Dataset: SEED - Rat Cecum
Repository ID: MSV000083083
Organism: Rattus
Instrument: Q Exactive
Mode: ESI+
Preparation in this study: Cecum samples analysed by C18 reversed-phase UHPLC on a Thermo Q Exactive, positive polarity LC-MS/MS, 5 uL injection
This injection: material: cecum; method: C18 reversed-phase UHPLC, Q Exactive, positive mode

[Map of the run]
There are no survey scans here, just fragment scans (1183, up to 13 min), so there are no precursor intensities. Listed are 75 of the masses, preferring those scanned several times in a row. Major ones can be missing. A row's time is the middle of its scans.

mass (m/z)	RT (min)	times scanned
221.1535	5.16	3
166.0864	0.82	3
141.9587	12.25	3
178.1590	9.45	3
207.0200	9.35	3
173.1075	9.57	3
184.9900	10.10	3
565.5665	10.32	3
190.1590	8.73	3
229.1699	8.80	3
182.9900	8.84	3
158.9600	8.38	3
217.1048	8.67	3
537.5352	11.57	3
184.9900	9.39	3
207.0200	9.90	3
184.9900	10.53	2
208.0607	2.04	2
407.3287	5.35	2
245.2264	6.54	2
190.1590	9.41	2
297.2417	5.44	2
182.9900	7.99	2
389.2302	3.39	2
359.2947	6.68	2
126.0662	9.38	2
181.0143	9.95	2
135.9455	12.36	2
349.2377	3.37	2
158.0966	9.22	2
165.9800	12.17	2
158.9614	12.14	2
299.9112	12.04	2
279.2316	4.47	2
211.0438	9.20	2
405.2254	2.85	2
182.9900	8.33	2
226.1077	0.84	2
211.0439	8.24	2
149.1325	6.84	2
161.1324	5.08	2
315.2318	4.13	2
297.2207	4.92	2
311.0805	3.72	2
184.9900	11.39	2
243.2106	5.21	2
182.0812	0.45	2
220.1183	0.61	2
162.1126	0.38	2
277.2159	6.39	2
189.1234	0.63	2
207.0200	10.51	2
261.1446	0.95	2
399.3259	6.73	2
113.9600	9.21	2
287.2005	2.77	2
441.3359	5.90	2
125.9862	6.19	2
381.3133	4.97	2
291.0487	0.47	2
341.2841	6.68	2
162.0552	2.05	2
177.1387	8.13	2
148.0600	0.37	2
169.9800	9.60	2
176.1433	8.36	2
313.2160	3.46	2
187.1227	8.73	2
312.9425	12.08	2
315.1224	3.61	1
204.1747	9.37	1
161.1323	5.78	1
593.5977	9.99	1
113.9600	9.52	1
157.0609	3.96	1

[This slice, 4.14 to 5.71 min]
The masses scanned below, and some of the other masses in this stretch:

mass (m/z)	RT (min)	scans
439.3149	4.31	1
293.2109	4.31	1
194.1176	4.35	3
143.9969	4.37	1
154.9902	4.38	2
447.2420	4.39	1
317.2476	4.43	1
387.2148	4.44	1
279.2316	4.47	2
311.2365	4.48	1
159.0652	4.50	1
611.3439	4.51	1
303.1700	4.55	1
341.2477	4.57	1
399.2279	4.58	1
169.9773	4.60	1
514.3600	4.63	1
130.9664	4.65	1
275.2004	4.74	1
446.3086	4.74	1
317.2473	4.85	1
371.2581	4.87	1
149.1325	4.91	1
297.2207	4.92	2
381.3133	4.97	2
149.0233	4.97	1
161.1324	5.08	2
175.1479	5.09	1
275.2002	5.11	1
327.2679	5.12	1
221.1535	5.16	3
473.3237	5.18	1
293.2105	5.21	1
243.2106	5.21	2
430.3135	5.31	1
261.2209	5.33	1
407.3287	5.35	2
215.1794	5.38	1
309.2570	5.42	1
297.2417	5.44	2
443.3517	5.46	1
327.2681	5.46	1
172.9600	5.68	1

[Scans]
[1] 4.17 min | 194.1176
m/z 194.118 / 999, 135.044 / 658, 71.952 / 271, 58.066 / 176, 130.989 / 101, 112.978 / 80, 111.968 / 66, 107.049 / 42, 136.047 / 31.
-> C11H16NO2+; most likely C11H16NO2 as [M]+. No structure assigned.
Possible structures for C11H16NO2 [M]+ (probability): (4-carboxyphenyl)methyl-trimethylazanium, C[N+](C)(C)Cc1ccc(C(=O)O)cc1 (0.48) | (3-carboxyphenyl)methyl-trimethylazanium, C[N+](C)(C)Cc1cccc(C(=O)O)c1 (0.03) | none of these (0.49)
Annotated peaks: 58.066 C3H8N+ | 107.049 C7H7O+ (C4H9NO lost) | 135.044 C8H7O2+ (C3H9N lost) | 194.118 C11H16NO2+ (precursor)

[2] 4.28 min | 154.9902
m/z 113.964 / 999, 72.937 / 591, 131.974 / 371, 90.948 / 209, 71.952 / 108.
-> Likely inorganic or metal-containing ion.

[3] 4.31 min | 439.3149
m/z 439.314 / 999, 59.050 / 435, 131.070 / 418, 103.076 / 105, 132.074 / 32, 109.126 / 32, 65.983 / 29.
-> Low-mass fragments fit 131.070 C6H11O3+, 103.076 C5H11O2+, 59.050 C3H7O+. Formula candidates: C24H43N2O5+, score 0.21.

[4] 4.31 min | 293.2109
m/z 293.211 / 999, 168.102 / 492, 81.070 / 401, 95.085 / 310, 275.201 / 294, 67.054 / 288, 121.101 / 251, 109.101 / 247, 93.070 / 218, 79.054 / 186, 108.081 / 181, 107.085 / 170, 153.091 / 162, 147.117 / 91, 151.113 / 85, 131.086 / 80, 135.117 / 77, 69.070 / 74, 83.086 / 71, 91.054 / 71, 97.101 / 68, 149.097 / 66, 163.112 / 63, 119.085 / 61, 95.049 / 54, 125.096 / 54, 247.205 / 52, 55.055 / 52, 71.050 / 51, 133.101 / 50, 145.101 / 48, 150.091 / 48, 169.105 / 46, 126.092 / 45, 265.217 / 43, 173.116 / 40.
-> The ion is C18H29O3+.
Annotated peaks: 55.055 C4H7+ | 67.054 C5H7+ | 69.070 C5H9+ | 71.050 C4H7O+ | 79.054 C6H7+ | 81.070 C6H9+ | 83.086 C6H11+ | 91.054 C7H7+ | 93.070 C7H9+ | 95.049 C6H7O+ | 95.085 C7H11+ | 97.101 C7H13+ | 107.085 C8H11+ | 109.101 C8H13+ | 119.085 C9H11+ | 121.101 C9H13+ | 125.096 C8H13O+ | 131.086 C10H11+ | 133.101 C10H13+ | 135.117 C10H15+ | 145.101 C11H13+ | 147.117 C11H15+ | 149.097 C10H13O+ | 151.113 C10H15O+ | 153.091 C9H13O2+ | 163.112 C11H15O+ | 173.116 C9H17O3+ | 247.205 C17H27O+ (CH2O2 lost) | 265.217 C17H29O2+ (CO lost) | 275.201 C18H27O2+ (H2O lost) | 293.211 C18H29O3+ (precursor)

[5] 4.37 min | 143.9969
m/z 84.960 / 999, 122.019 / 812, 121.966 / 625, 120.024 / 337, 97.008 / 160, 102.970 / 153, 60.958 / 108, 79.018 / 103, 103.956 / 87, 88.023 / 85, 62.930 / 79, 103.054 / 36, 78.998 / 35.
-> Likely inorganic or metal-containing ion. This scan alone may not settle the call.

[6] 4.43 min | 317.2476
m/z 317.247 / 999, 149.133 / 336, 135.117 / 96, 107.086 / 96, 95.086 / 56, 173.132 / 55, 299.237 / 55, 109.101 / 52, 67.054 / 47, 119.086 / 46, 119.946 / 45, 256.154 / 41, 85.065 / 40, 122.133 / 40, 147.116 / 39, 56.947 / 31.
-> Tentatively 5beta-pregnan-3,20-dione, CC(=O)C1CCC2C3CCC4CC(=O)CCC4(C)C3CCC12C (C21H32O2, [M+H]+). Likely class: Steroids and steroid derivatives.
Possible structures for C21H32O2 [M+H]+ (probability): 5beta-pregnan-3,20-dione, CC(=O)C1CCC2C3CCC4CC(=O)CCC4(C)C3CCC12C (0.52) | C#CC1(O)CC2CCC3C(CCC4(C)C3CCC4(C)O)C2(C)C1 (0.07) | pregn-20-yne-3,17-diol, (3alpha,5beta,17alpha)-, C#CC1(O)CCC2C3CCC4CC(O)CCC4(C)C3CCC21C (0.06) | none of these (0.35)
Annotated peaks: 67.054 C5H7+ | 85.065 C5H9O+ | 95.086 C7H11+ | 107.086 C8H11+ | 109.101 C8H13+ | 119.086 C9H11+ | 135.117 C10H15+ | 149.133 C11H17+ | 173.132 C13H17+ | 299.237 C21H31O+ (H2O lost) | 317.247 C21H33O2+ (precursor)

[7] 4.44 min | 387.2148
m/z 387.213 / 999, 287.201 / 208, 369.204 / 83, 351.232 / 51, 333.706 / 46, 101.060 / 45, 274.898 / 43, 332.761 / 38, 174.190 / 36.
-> The ion is C21H32NaO5+. This scan alone may not settle the call.
Annotated peaks: 101.060 C5H9O2+ | 287.201 C19H27O2+ | 369.204 C21H30NaO4+ (H2O lost) | 387.213 C21H32NaO5+ (precursor)

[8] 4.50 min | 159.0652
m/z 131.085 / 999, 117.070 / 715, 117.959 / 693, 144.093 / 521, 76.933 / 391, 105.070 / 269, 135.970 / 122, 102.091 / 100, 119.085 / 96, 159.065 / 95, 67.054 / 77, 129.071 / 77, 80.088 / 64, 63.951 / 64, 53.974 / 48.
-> Likely inorganic or metal-containing ion. This scan alone may not settle the call.

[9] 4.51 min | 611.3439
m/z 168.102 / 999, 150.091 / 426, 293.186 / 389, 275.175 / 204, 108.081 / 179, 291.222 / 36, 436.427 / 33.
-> C33H47N4O7+; most likely C33H46N4O7 as [M+H]+. No structure assigned. Likely class: Tetrapyrroles and derivatives. This scan alone may not settle the call.
Annotated peaks: 108.081 C7H10N+ | 150.091 C9H12NO+ | 168.102 C9H14NO2+ | 275.175 C16H23N2O2+ | 293.186 C16H25N2O3+

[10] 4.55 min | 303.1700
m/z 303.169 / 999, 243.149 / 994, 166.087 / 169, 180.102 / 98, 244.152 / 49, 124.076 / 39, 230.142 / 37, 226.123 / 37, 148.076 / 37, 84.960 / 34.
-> Tentatively CCC1=C(C)C(=O)NC1=Cc1[nH]c(C)c(CCC(=O)O)c1C or a related isomer (C17H22N2O3, [M+H]+). Likely class: Tetrapyrroles and derivatives.
Possible structures for C17H22N2O3 [M+H]+ (probability): CCC1=C(C)C(=O)NC1=Cc1[nH]c(C)c(CCC(=O)O)c1C (0.29) | CCC1=C(CC)C(=Cc2[nH]cc(CCC(=O)O)c2C)NC1=O (0.05) | CCC1=C(C)C(=O)NC1=Cc1cc(C)c(CCCC(=O)O)[nH]1 (0.04) | none of these (0.62)
Annotated peaks: 166.087 C9H12NO2+ | 180.102 C10H14NO2+ | 243.149 C15H19N2O+ (C2H4O2 lost) | 303.169 C17H23N2O3+ (precursor)

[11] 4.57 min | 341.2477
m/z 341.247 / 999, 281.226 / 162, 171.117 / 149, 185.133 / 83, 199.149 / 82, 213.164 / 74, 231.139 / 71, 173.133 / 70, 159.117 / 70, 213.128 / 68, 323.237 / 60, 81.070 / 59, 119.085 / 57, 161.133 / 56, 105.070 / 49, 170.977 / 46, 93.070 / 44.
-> C23H33O2+; most likely C23H36O4 as [M+H-2H2O]+. No structure assigned.
Possible structures for C23H36O4 [M+H-2H2O]+ (probability): CC(CC(=O)O)C1CCC2C3C=CC4CC(O)CCC4(C)C3CC(O)C12C (0.08) | CC(CC(=O)O)C1C=CC2C3C(O)CC4CC(O)CCC4(C)C3CCC12C (in silico) (0.05) | none of these (0.87)
Annotated peaks: 81.070 C6H9+ | 93.070 C7H9+ | 105.070 C8H9+ | 119.085 C9H11+ | 159.117 C12H15+ | 161.133 C12H17+ | 171.117 C13H15+ | 173.133 C13H17+ | 185.133 C14H17+ | 199.149 C15H19+ | 213.128 C15H17O+ | 213.164 C16H21+ | 231.139 C15H19O2+ | 281.226 C21H29+ (C2H4O2 lost) | 323.237 C23H31O+ (H2O lost) | 341.247 C23H33O2+ (precursor)

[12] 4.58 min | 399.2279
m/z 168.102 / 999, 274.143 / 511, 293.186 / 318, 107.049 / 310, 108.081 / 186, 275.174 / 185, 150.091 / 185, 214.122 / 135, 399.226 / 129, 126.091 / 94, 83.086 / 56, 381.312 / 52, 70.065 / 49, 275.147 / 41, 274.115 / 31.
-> C23H31N2O4+; most likely C23H30N2O4 as [M+H]+. No structure assigned.
Annotated peaks: 70.065 C4H8N+ | 83.086 C6H11+ | 107.049 C7H7O+ | 108.081 C7H10N+ | 126.091 C7H12NO+ | 150.091 C9H12NO+ | 168.102 C9H14NO2+ | 214.122 C14H16NO+ | 274.143 C16H20NO3+ | 293.186 C16H25N2O3+ | 399.226 C23H31N2O4+ (precursor)

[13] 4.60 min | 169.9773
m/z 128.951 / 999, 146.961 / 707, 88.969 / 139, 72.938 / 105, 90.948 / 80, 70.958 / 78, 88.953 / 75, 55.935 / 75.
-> Likely inorganic or metal-containing ion.

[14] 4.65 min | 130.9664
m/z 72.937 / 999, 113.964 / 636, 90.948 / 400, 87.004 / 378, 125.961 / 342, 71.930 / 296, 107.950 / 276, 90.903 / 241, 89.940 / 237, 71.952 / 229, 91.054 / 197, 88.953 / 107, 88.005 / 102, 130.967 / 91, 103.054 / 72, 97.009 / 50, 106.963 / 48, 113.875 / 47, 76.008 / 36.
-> Likely inorganic or metal-containing ion.

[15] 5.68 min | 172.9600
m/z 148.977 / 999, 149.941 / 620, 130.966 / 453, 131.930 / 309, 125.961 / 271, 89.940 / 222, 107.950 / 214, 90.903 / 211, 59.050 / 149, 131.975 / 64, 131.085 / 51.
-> Likely inorganic or metal-containing ion.

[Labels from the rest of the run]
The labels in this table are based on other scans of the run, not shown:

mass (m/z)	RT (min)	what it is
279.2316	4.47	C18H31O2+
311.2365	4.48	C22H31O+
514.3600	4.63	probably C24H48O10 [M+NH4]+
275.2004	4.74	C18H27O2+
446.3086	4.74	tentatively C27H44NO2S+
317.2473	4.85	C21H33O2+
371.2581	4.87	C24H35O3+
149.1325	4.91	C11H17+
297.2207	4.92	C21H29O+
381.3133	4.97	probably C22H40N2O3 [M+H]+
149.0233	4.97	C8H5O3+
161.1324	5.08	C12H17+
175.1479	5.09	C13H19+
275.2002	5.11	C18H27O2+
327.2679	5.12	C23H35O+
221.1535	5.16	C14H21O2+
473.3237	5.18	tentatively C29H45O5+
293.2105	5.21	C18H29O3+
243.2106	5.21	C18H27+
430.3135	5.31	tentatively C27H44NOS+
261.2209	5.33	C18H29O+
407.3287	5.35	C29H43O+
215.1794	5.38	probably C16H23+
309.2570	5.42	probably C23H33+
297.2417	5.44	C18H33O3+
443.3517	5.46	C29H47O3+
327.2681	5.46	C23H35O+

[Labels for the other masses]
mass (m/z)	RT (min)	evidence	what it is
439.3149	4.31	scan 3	not assigned
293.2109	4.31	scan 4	C18H29O3+
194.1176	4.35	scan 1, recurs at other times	probably C11H16NO2 [M]+ (perhaps background, or a peak's tail)
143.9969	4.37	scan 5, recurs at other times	probably an inorganic or metal-containing ion (perhaps background, or a peak's tail)
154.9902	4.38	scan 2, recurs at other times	probably an inorganic or metal-containing ion (perhaps background, or a peak's tail)
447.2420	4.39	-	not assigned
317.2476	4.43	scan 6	tentatively 5beta-pregnan-3,20-dione, C21H32O2 [M+H]+
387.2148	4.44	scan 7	probably C21H32NaO5+
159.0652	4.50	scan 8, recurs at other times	probably an inorganic or metal-containing ion (perhaps background, or a peak's tail)
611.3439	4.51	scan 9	probably C33H46N4O7 [M+H]+
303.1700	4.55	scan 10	tentatively CCC1=C(C)C(=O)NC1=Cc1[nH]c(C)c(CCC(=O)O)c1C or an isomer, C17H22N2O3 [M+H]+
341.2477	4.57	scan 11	probably C23H36O4 [M+H-2H2O]+
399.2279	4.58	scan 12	probably C23H30N2O4 [M+H]+
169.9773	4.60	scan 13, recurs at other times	probably an inorganic or metal-containing ion (perhaps background, or a peak's tail)
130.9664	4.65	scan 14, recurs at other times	probably an inorganic or metal-containing ion (perhaps background, or a peak's tail)
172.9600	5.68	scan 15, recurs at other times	probably an inorganic or metal-containing ion (perhaps background, or a peak's tail)